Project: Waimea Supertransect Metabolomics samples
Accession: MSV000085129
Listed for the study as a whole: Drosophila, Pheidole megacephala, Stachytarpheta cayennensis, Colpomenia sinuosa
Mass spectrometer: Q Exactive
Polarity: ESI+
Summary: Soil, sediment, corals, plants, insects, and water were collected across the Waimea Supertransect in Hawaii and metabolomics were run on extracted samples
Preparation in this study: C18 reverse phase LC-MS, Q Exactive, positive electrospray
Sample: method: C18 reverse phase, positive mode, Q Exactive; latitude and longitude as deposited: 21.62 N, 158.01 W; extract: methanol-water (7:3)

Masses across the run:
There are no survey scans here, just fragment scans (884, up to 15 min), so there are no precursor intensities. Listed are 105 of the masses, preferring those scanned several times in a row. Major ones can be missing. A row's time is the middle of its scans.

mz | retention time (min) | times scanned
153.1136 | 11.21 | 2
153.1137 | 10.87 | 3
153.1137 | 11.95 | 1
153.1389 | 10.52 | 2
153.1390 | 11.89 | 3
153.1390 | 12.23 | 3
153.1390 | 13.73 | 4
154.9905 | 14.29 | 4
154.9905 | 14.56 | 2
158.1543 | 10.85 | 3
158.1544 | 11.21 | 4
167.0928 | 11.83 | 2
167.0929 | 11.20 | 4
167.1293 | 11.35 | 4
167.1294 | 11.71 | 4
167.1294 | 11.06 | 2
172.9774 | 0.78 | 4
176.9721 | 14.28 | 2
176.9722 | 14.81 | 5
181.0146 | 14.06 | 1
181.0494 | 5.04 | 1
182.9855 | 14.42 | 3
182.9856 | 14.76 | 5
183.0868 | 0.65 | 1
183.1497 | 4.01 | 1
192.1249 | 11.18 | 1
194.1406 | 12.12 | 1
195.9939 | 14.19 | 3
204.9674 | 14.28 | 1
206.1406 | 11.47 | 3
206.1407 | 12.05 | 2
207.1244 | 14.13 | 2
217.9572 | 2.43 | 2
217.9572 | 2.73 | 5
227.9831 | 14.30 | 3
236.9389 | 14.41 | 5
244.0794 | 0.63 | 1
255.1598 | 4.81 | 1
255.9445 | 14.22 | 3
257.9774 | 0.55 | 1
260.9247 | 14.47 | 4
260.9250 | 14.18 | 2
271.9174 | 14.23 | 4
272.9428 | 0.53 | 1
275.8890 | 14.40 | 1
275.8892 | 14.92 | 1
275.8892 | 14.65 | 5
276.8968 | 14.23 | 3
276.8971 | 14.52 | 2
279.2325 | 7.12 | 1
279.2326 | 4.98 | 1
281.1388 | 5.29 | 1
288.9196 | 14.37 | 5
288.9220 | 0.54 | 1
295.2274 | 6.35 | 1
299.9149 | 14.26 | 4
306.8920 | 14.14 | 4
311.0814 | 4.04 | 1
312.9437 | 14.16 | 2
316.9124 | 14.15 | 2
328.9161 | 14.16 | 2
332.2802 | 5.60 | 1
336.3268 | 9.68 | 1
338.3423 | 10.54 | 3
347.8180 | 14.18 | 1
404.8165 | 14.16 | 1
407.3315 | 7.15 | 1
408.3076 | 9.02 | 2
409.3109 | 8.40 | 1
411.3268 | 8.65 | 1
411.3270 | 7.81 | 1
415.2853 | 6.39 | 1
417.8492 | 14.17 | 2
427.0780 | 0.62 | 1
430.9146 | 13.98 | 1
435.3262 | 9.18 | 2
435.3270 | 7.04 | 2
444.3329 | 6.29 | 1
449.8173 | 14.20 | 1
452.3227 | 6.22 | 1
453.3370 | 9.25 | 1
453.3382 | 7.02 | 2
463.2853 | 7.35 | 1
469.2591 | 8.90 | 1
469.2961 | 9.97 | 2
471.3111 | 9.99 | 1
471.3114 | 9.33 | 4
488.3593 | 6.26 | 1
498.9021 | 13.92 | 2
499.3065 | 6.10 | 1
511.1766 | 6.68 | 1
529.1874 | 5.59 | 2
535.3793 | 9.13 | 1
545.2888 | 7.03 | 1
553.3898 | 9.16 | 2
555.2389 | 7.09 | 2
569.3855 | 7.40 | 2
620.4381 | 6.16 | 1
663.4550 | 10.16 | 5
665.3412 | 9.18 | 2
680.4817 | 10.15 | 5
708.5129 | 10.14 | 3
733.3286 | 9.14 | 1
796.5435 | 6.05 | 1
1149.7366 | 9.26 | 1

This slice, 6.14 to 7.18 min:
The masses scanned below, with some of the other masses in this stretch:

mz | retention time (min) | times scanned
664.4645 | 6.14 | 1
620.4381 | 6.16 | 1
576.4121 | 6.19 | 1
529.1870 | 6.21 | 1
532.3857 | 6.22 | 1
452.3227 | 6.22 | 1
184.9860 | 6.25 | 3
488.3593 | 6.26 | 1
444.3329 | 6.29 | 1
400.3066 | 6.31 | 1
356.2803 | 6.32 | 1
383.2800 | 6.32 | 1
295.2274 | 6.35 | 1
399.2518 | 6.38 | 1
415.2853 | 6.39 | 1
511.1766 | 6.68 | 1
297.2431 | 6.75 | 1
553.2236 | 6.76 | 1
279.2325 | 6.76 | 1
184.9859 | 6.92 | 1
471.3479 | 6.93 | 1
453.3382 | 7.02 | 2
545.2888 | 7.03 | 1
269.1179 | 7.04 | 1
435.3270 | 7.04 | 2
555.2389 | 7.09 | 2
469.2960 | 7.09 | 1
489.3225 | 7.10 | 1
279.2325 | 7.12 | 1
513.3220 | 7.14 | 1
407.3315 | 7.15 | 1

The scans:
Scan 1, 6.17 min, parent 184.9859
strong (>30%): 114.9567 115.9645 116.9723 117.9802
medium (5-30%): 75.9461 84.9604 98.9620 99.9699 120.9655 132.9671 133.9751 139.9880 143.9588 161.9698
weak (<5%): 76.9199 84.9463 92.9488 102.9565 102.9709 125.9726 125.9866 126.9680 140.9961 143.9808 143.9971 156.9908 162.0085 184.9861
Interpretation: Likely inorganic or metal-containing ion. Estimated probability 0.80.

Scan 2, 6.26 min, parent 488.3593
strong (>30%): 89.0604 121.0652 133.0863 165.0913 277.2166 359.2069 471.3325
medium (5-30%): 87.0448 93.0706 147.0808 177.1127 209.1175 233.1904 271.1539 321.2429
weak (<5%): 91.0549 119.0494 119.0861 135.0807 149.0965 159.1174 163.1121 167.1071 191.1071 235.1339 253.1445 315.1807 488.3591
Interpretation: [M+NH4]+ of C26H46O7, probably CC(C)(C)CC(C)(C)c1ccc(OCCOCCOCCOCCOCCOCCO)cc1. Estimated probability 0.78. Class: Benzene and substituted derivatives.
Structure candidates for C26H46O7 [M+NH4]+, most likely first:
CC(C)(C)CC(C)(C)c1ccc(OCCOCCOCCOCCOCCOCCO)cc1: 78%
none of these: 22%
Peak formulas, by exact mass:
87.0448: C4H7O2+
93.0706: C7H9+
121.0652: C8H9O+
147.0808: C10H11O+
149.0965: C10H13O+
165.0913: C10H13O2+
209.1175: C12H17O3+
233.1904: C16H25O+
315.1807: C16H27O6+
359.2069: C18H31O7+
471.3325: C26H47O7+ (NH3 lost)
488.3591: C26H50NO7+ precursor

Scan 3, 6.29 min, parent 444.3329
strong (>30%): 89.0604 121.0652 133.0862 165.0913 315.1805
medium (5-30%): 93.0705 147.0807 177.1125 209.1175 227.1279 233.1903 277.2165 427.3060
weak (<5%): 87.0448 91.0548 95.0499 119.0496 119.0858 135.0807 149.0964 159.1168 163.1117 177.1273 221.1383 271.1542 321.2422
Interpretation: [M+NH4]+ of C24H42O6, probably CC(C)(C)CC(C)(C)c1ccc(OCCOCCOCCOCCOCCO)cc1. Estimated probability 0.77. Class: Benzene and substituted derivatives.
Structure candidates for C24H42O6 [M+NH4]+, most likely first:
CC(C)(C)CC(C)(C)c1ccc(OCCOCCOCCOCCOCCO)cc1: 77%
none of these: 23%
Peak formulas, by exact mass:
93.0705: C7H9+
121.0652: C8H9O+
147.0807: C10H11O+
165.0913: C10H13O2+
209.1175: C12H17O3+
227.1279: C12H19O4+
233.1903: C16H25O+
315.1805: C16H27O6+
427.3060: C24H43O6+ (NH3 lost)

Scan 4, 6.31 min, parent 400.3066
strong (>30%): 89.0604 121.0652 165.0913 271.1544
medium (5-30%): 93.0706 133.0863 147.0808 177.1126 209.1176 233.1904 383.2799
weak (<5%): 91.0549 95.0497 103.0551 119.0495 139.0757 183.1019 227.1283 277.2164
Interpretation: [M+NH4]+ of C22H38O5, probably Triton X-45(n=4), CC(C)(C)CC(C)(C)c1ccc(OCCOCCOCCOCCO)cc1. Estimated probability 0.79.
Structure candidates for C22H38O5 [M+NH4]+, most likely first:
Triton X-45(n=4), CC(C)(C)CC(C)(C)c1ccc(OCCOCCOCCOCCO)cc1: 79%
none of these: 21%
Peak formulas, by exact mass:
93.0706: C7H9+
121.0652: C8H9O+
147.0808: C10H11O+
165.0913: C10H13O2+
209.1176: C12H17O3+
271.1544: C14H23O5+
383.2799: C22H39O5+ (NH3 lost)

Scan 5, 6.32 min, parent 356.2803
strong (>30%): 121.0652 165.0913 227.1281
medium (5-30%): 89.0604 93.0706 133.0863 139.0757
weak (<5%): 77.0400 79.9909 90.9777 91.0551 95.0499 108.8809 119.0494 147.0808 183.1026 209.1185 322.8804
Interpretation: Ion formula C20H38NO4+; adduct and structure open. Estimated probability 1.00.
Peak formulas, by exact mass:
93.0706: C7H9+
121.0652: C8H9O+
139.0757: C8H11O2+
147.0808: C10H11O+
165.0913: C10H13O2+
227.1281: C12H19O4+

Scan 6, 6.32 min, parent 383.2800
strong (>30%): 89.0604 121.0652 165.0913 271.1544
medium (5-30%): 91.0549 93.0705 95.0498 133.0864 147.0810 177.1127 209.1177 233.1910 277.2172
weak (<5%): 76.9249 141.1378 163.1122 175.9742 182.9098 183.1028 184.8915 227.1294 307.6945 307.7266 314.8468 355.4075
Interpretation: Elutes with scan 4, and the two masses fit one molecule, C22H38O5, as [M+NH4]+ there and [M+H]+ here. [M+H]+ of C22H38O5, probably Triton X-45(n=4), CC(C)(C)CC(C)(C)c1ccc(OCCOCCOCCOCCO)cc1. Estimated probability 0.76.
Structure candidates for C22H38O5 [M+H]+, most likely first:
Triton X-45(n=4), CC(C)(C)CC(C)(C)c1ccc(OCCOCCOCCOCCO)cc1: 76%
none of these: 24%
Peak formulas, by exact mass:
91.0549: C7H7+
93.0705: C7H9+
95.0498: C6H7O+
121.0652: C8H9O+
147.0810: C10H11O+
165.0913: C10H13O2+
209.1177: C12H17O3+
233.1910: C16H25O+
271.1544: C14H23O5+
277.2172: C18H29O2+

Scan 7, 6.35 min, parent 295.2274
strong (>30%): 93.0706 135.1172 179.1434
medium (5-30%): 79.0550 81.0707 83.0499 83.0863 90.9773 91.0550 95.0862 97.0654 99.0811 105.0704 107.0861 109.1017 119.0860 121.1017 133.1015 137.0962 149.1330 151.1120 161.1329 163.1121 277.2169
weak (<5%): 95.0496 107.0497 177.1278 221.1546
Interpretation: C18H31O3+; most likely C18H30O3 as [M+H]+. No structure assigned. Estimated probability 0.92.
Peak formulas, by exact mass:
79.0550: C6H7+
81.0707: C6H9+
83.0499: C5H7O+
83.0863: C6H11+
91.0550: C7H7+
93.0706: C7H9+
95.0496: C6H7O+
95.0862: C7H11+
97.0654: C6H9O+
99.0811: C6H11O+
105.0704: C8H9+
107.0497: C7H7O+
107.0861: C8H11+
109.1017: C8H13+
119.0860: C9H11+
121.1017: C9H13+
133.1015: C10H13+
135.1172: C10H15+
137.0962: C9H13O+
149.1330: C11H17+
151.1120: C10H15O+
161.1329: C12H17+
163.1121: C11H15O+
177.1278: C12H17O+
179.1434: C12H19O+
221.1546: C14H21O2+ (C4H10O lost)
277.2169: C18H29O2+ (H2O lost)

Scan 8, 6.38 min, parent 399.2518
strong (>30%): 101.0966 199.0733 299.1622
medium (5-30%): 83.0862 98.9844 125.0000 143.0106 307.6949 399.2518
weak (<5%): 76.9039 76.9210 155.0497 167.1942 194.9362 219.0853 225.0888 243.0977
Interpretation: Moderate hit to Tri(butoxyethyl)phosphate, CCCCOCCOP(=O)(OCCOCCCC)OCCOCCCC; C18H39O7P as [M+H]+. The formula is firmer than the structure.
Peak formulas, by exact mass:
83.0862: C6H11+
98.9844: H4O4P+
101.0966: C6H13O+
125.0000: C2H6O4P+
143.0106: C2H8O5P+
199.0733: C6H16O5P+
225.0888: C8H18O5P+
299.1622: C12H28O6P+
399.2518: C18H40O7P+ precursor

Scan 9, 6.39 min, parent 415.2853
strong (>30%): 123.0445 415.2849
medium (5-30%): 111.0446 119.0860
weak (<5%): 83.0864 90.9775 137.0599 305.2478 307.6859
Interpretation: Ion formula C26H39O4+; adduct and structure open. Estimated probability 1.00.
Peak formulas, by exact mass:
111.0446: C6H7O2+
119.0860: C9H11+
123.0445: C7H7O2+
415.2849: C26H39O4+ precursor

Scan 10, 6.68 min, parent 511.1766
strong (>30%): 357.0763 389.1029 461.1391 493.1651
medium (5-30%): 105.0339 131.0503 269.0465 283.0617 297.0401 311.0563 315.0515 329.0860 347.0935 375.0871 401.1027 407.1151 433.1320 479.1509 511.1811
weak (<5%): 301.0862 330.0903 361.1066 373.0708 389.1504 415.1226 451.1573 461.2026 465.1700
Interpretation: C31H27O7+; most likely C31H26O7 as [M+H]+. No structure assigned. Estimated probability 0.92.
Peak formulas, by exact mass:
105.0339: C7H5O+
131.0503: C9H7O+
269.0465: C15H9O5+
283.0617: C16H11O5+
297.0401: C16H9O6+
311.0563: C17H11O6+
315.0515: C16H11O7+
347.0935: C21H15O5+
357.0763: C22H13O5+
375.0871: C22H15O6+
389.1029: C23H17O6+
401.1027: C24H17O6+
407.1151: C23H19O7+
461.1391: C30H21O5+
465.1700: C30H25O5+ (CH2O2 lost)
479.1509: C30H23O6+ (CH4O lost)
493.1651: C31H25O6+ (H2O lost)
511.1811: C31H27O7+ precursor

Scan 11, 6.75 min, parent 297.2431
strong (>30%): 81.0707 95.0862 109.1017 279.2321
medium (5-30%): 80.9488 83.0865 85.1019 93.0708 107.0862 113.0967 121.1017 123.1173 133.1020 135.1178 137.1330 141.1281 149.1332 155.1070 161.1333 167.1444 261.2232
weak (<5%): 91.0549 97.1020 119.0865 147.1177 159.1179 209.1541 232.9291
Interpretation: Ion formula C18H33O3+; adduct and structure open. Estimated probability 1.00.
Peak formulas, by exact mass:
81.0707: C6H9+
83.0865: C6H11+
85.1019: C6H13+
91.0549: C7H7+
93.0708: C7H9+
95.0862: C7H11+
97.1020: C7H13+
107.0862: C8H11+
109.1017: C8H13+
113.0967: C7H13O+
119.0865: C9H11+
121.1017: C9H13+
123.1173: C9H15+
133.1020: C10H13+
135.1178: C10H15+
137.1330: C10H17+
141.1281: C9H17O+
147.1177: C11H15+
149.1332: C11H17+
155.1070: C9H15O2+
159.1179: C12H15+
161.1333: C12H17+
167.1444: C11H19O+
209.1541: C13H21O2+ (C5H12O lost)
261.2232: C18H29O+ (2 H2O lost)
279.2321: C18H31O2+ (H2O lost)

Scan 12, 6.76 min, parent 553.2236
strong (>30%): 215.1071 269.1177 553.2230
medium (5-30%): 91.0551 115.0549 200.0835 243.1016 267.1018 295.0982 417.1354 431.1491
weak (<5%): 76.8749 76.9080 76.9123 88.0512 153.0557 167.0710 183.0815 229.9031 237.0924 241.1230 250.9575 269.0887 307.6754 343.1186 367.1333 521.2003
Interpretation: By mass alone: 153.0557 C8H9O3+, 115.0549 C9H7+, 91.0551 C7H7+.

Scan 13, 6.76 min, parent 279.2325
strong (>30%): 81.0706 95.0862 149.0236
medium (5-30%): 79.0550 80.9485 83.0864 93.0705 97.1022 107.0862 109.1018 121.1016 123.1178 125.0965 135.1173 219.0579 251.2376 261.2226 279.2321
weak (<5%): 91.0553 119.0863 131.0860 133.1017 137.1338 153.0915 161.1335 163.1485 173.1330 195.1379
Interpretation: Ion formula C18H31O2+; adduct and structure open. Estimated probability 1.00.
Peak formulas, by exact mass:
79.0550: C6H7+
81.0706: C6H9+
83.0864: C6H11+
93.0705: C7H9+
95.0862: C7H11+
97.1022: C7H13+
107.0862: C8H11+
109.1018: C8H13+
121.1016: C9H13+
123.1178: C9H15+
125.0965: C8H13O+
131.0860: C10H11+
133.1017: C10H13+
135.1173: C10H15+
161.1335: C12H17+
163.1485: C12H19+
195.1379: C12H19O2+ (C6H12 lost)
251.2376: C17H31O+ (CO lost)
261.2226: C18H29O+ (H2O lost)
279.2321: C18H31O2+ precursor

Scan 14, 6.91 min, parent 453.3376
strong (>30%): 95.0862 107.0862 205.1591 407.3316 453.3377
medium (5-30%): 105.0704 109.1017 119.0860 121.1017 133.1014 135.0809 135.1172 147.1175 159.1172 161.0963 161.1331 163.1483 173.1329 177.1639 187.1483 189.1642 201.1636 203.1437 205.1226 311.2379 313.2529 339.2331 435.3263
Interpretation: Ion formula C30H45O3+; adduct and structure open. Estimated probability 1.00.
Peak formulas, by exact mass:
95.0862: C7H11+
105.0704: C8H9+
107.0862: C8H11+
109.1017: C8H13+
119.0860: C9H11+
121.1017: C9H13+
133.1014: C10H13+
135.0809: C9H11O+
135.1172: C10H15+
147.1175: C11H15+
159.1172: C12H15+
161.0963: C11H13O+
161.1331: C12H17+
163.1483: C12H19+
173.1329: C13H17+
177.1639: C13H21+
187.1483: C14H19+
189.1642: C14H21+
201.1636: C15H21+
203.1437: C14H19O+
205.1226: C13H17O2+
205.1591: C14H21O+
311.2379: C22H31O+
313.2529: C22H33O+
339.2331: C23H31O2+
407.3316: C29H43O+ (CH2O2 lost)
435.3263: C30H43O2+ (H2O lost)
453.3377: C30H45O3+ precursor

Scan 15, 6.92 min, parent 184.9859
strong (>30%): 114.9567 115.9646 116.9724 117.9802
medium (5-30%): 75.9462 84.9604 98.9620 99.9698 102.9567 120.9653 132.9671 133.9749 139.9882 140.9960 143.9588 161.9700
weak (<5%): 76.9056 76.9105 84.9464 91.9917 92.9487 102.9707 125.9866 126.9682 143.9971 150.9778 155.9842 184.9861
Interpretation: Likely inorganic or metal-containing ion. Estimated probability 0.80.

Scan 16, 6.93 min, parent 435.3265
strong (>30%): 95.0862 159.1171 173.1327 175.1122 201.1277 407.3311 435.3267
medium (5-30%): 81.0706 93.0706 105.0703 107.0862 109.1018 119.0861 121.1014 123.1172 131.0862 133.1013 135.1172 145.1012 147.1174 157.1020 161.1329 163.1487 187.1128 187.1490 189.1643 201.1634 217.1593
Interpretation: Ion formula C30H43O2+; adduct and structure open. Estimated probability 0.98.
Peak formulas, by exact mass:
81.0706: C6H9+
93.0706: C7H9+
95.0862: C7H11+
105.0703: C8H9+
107.0862: C8H11+
109.1018: C8H13+
119.0861: C9H11+
121.1014: C9H13+
123.1172: C9H15+
131.0862: C10H11+
133.1013: C10H13+
135.1172: C10H15+
145.1012: C11H13+
147.1174: C11H15+
157.1020: C12H13+
159.1171: C12H15+
161.1329: C12H17+
163.1487: C12H19+
173.1327: C13H17+
175.1122: C12H15O+
187.1128: C13H15O+
187.1490: C14H19+
189.1643: C14H21+
201.1277: C14H17O+
217.1593: C15H21O+
407.3311: C29H43O+ (CO lost)
435.3267: C30H43O2+ precursor

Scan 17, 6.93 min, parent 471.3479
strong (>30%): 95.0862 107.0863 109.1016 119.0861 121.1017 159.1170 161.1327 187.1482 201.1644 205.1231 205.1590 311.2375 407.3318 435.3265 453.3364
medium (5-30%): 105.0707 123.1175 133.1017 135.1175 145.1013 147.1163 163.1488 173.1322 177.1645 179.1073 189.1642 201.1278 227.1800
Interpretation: C30H47O4+; most likely C30H46O4 as [M+H]+. No structure assigned. Estimated probability 0.82.
Structure candidates for C30H46O4 [M+H]+, most likely first:
C=C(C)C1CCC2(C(=O)O)CCC3(C)C(CCC4C5(C)CCC(=O)C(C)(C)C5C(O)CC43C)C12: 7%
7-Oxo-ganoderic acid Z, CC(=CCCC(C)C1CCC2(C)C3=C(CCC12C)C1(C)CCC(O)C(C)(C)C1CC3=O)C(=O)O: 6%
none of these: 87%
Peak formulas, by exact mass:
95.0862: C7H11+
105.0707: C8H9+
107.0863: C8H11+
109.1016: C8H13+
119.0861: C9H11+
121.1017: C9H13+
123.1175: C9H15+
133.1017: C10H13+
135.1175: C10H15+
145.1013: C11H13+
159.1170: C12H15+
161.1327: C12H17+
163.1488: C12H19+
177.1645: C13H21+
179.1073: C11H15O2+
187.1482: C14H19+
189.1642: C14H21+
201.1278: C14H17O+
201.1644: C15H21+
205.1231: C13H17O2+
205.1590: C14H21O+
227.1800: C17H23+
311.2375: C22H31O+
407.3318: C29H43O+ (CH2O2 + H2O lost)
435.3265: C30H43O2+ (2 H2O lost)

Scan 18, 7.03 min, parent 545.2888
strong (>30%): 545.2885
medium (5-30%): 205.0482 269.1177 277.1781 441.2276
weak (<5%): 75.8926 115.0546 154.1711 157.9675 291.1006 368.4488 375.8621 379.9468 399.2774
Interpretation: By mass alone: 115.0546 C9H7+. Formula candidates: C32H42NaO6+ 0.19.

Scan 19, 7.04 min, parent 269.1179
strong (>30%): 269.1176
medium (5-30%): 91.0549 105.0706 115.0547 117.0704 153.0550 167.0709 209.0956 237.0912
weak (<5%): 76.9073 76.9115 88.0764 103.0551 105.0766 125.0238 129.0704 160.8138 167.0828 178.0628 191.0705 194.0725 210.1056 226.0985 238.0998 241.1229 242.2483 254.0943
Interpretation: Ion formula C17H17O3+; adduct and structure open. Estimated probability 1.00.
Peak formulas, by exact mass:
91.0549: C7H7+
103.0551: C8H7+
105.0706: C8H9+
115.0547: C9H7+
117.0704: C9H9+
125.0238: C6H5O3+
129.0704: C10H9+
153.0550: C8H9O3+
167.0709: C9H11O3+
191.0705: C11H11O3+ (C6H6 lost)
194.0725: C14H10O+•
210.1056: C15H14O+•
237.0912: C16H13O2+ (CH4O lost)
241.1229: C16H17O2+ (CO lost)
254.0943: C16H14O3+•
269.1176: C17H17O3+ precursor

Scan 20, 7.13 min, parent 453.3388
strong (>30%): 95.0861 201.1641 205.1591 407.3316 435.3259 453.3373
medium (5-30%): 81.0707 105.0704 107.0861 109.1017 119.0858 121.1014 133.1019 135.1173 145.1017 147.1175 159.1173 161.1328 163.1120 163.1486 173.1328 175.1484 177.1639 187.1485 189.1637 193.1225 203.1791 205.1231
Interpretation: Ion formula C30H45O3+; adduct and structure open. Estimated probability 1.00. Class: Prenol lipids.
Peak formulas, by exact mass:
81.0707: C6H9+
95.0861: C7H11+
105.0704: C8H9+
107.0861: C8H11+
109.1017: C8H13+
119.0858: C9H11+
121.1014: C9H13+
133.1019: C10H13+
135.1173: C10H15+
145.1017: C11H13+
147.1175: C11H15+
159.1173: C12H15+
161.1328: C12H17+
163.1120: C11H15O+
163.1486: C12H19+
173.1328: C13H17+
175.1484: C13H19+
177.1639: C13H21+
187.1485: C14H19+
189.1637: C14H21+
193.1225: C12H17O2+
201.1641: C15H21+
205.1231: C13H17O2+
205.1591: C14H21O+
407.3316: C29H43O+ (CH2O2 lost)
435.3259: C30H43O2+ (H2O lost)
453.3373: C30H45O3+ precursor

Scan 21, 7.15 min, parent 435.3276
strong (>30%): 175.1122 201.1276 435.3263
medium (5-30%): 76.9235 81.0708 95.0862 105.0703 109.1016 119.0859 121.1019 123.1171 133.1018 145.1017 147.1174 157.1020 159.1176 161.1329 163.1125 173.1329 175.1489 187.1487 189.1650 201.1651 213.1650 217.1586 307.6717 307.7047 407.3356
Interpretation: Ion formula C30H43O2+; adduct and structure open. Estimated probability 0.98.
Peak formulas, by exact mass:
81.0708: C6H9+
95.0862: C7H11+
105.0703: C8H9+
109.1016: C8H13+
119.0859: C9H11+
121.1019: C9H13+
123.1171: C9H15+
133.1018: C10H13+
145.1017: C11H13+
147.1174: C11H15+
157.1020: C12H13+
159.1176: C12H15+
161.1329: C12H17+
163.1125: C11H15O+
173.1329: C13H17+
175.1122: C12H15O+
175.1489: C13H19+
187.1487: C14H19+
189.1650: C14H21+
201.1276: C14H17O+
201.1651: C15H21+
213.1650: C16H21+
217.1586: C15H21O+
435.3263: C30H43O2+ precursor

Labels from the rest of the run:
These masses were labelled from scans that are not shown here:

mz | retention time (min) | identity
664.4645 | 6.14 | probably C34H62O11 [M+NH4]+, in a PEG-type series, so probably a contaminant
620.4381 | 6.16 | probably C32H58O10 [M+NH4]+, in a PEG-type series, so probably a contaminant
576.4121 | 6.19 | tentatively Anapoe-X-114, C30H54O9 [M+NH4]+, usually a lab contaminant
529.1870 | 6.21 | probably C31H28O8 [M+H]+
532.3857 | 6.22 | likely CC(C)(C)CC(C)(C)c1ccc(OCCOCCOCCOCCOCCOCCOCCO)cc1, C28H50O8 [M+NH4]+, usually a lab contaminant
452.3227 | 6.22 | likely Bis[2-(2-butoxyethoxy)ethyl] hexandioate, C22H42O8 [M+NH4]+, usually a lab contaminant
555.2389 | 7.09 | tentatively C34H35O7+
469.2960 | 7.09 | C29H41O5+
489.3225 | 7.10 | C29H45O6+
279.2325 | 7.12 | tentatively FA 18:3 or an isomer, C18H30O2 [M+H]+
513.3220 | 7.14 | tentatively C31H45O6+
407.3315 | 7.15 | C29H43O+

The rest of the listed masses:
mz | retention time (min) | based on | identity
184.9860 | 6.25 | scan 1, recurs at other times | probably an inorganic or metal-containing ion (perhaps background, or a peak's tail)
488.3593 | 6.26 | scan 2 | likely CC(C)(C)CC(C)(C)c1ccc(OCCOCCOCCOCCOCCOCCO)cc1, C26H46O7 [M+NH4]+, usually a lab contaminant
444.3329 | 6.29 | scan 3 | likely CC(C)(C)CC(C)(C)c1ccc(OCCOCCOCCOCCOCCO)cc1, C24H42O6 [M+NH4]+, usually a lab contaminant
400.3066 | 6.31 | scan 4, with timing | probably [M+NH4]+ of the molecule that gives 383.2800 (likely Triton X-45(n=4)), usually a lab contaminant
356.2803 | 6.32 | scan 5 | C20H38NO4+, in a PEG-type series, so probably a contaminant
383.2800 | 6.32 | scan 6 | likely Triton X-45(n=4), C22H38O5 [M+H]+, usually a lab contaminant
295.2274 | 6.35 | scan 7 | probably C18H30O3 [M+H]+
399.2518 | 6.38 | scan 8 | tentatively Tri(butoxyethyl)phosphate or an isomer, C18H39O7P [M+H]+, usually a lab contaminant
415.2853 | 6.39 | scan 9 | C26H39O4+
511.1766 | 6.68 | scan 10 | probably C31H26O7 [M+H]+
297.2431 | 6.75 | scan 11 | C18H33O3+
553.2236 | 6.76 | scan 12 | unknown
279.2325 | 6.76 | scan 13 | C18H31O2+
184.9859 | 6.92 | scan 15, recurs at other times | probably an inorganic or metal-containing ion (perhaps background, or a peak's tail)
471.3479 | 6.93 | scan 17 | probably C30H46O4 [M+H]+
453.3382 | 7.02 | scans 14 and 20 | C30H45O3+
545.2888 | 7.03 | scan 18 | unknown
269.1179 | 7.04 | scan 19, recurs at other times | C17H17O3+ (perhaps background, or a peak's tail)
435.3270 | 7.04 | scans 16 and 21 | C30H43O2+

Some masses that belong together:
- At 6.32 min, 2 masses probably come from one molecule, likely Triton X-45(n=4) (C22H38O5), usually a lab contaminant: 383.2800 [M+H]+ and 400.3066 [M+NH4]+.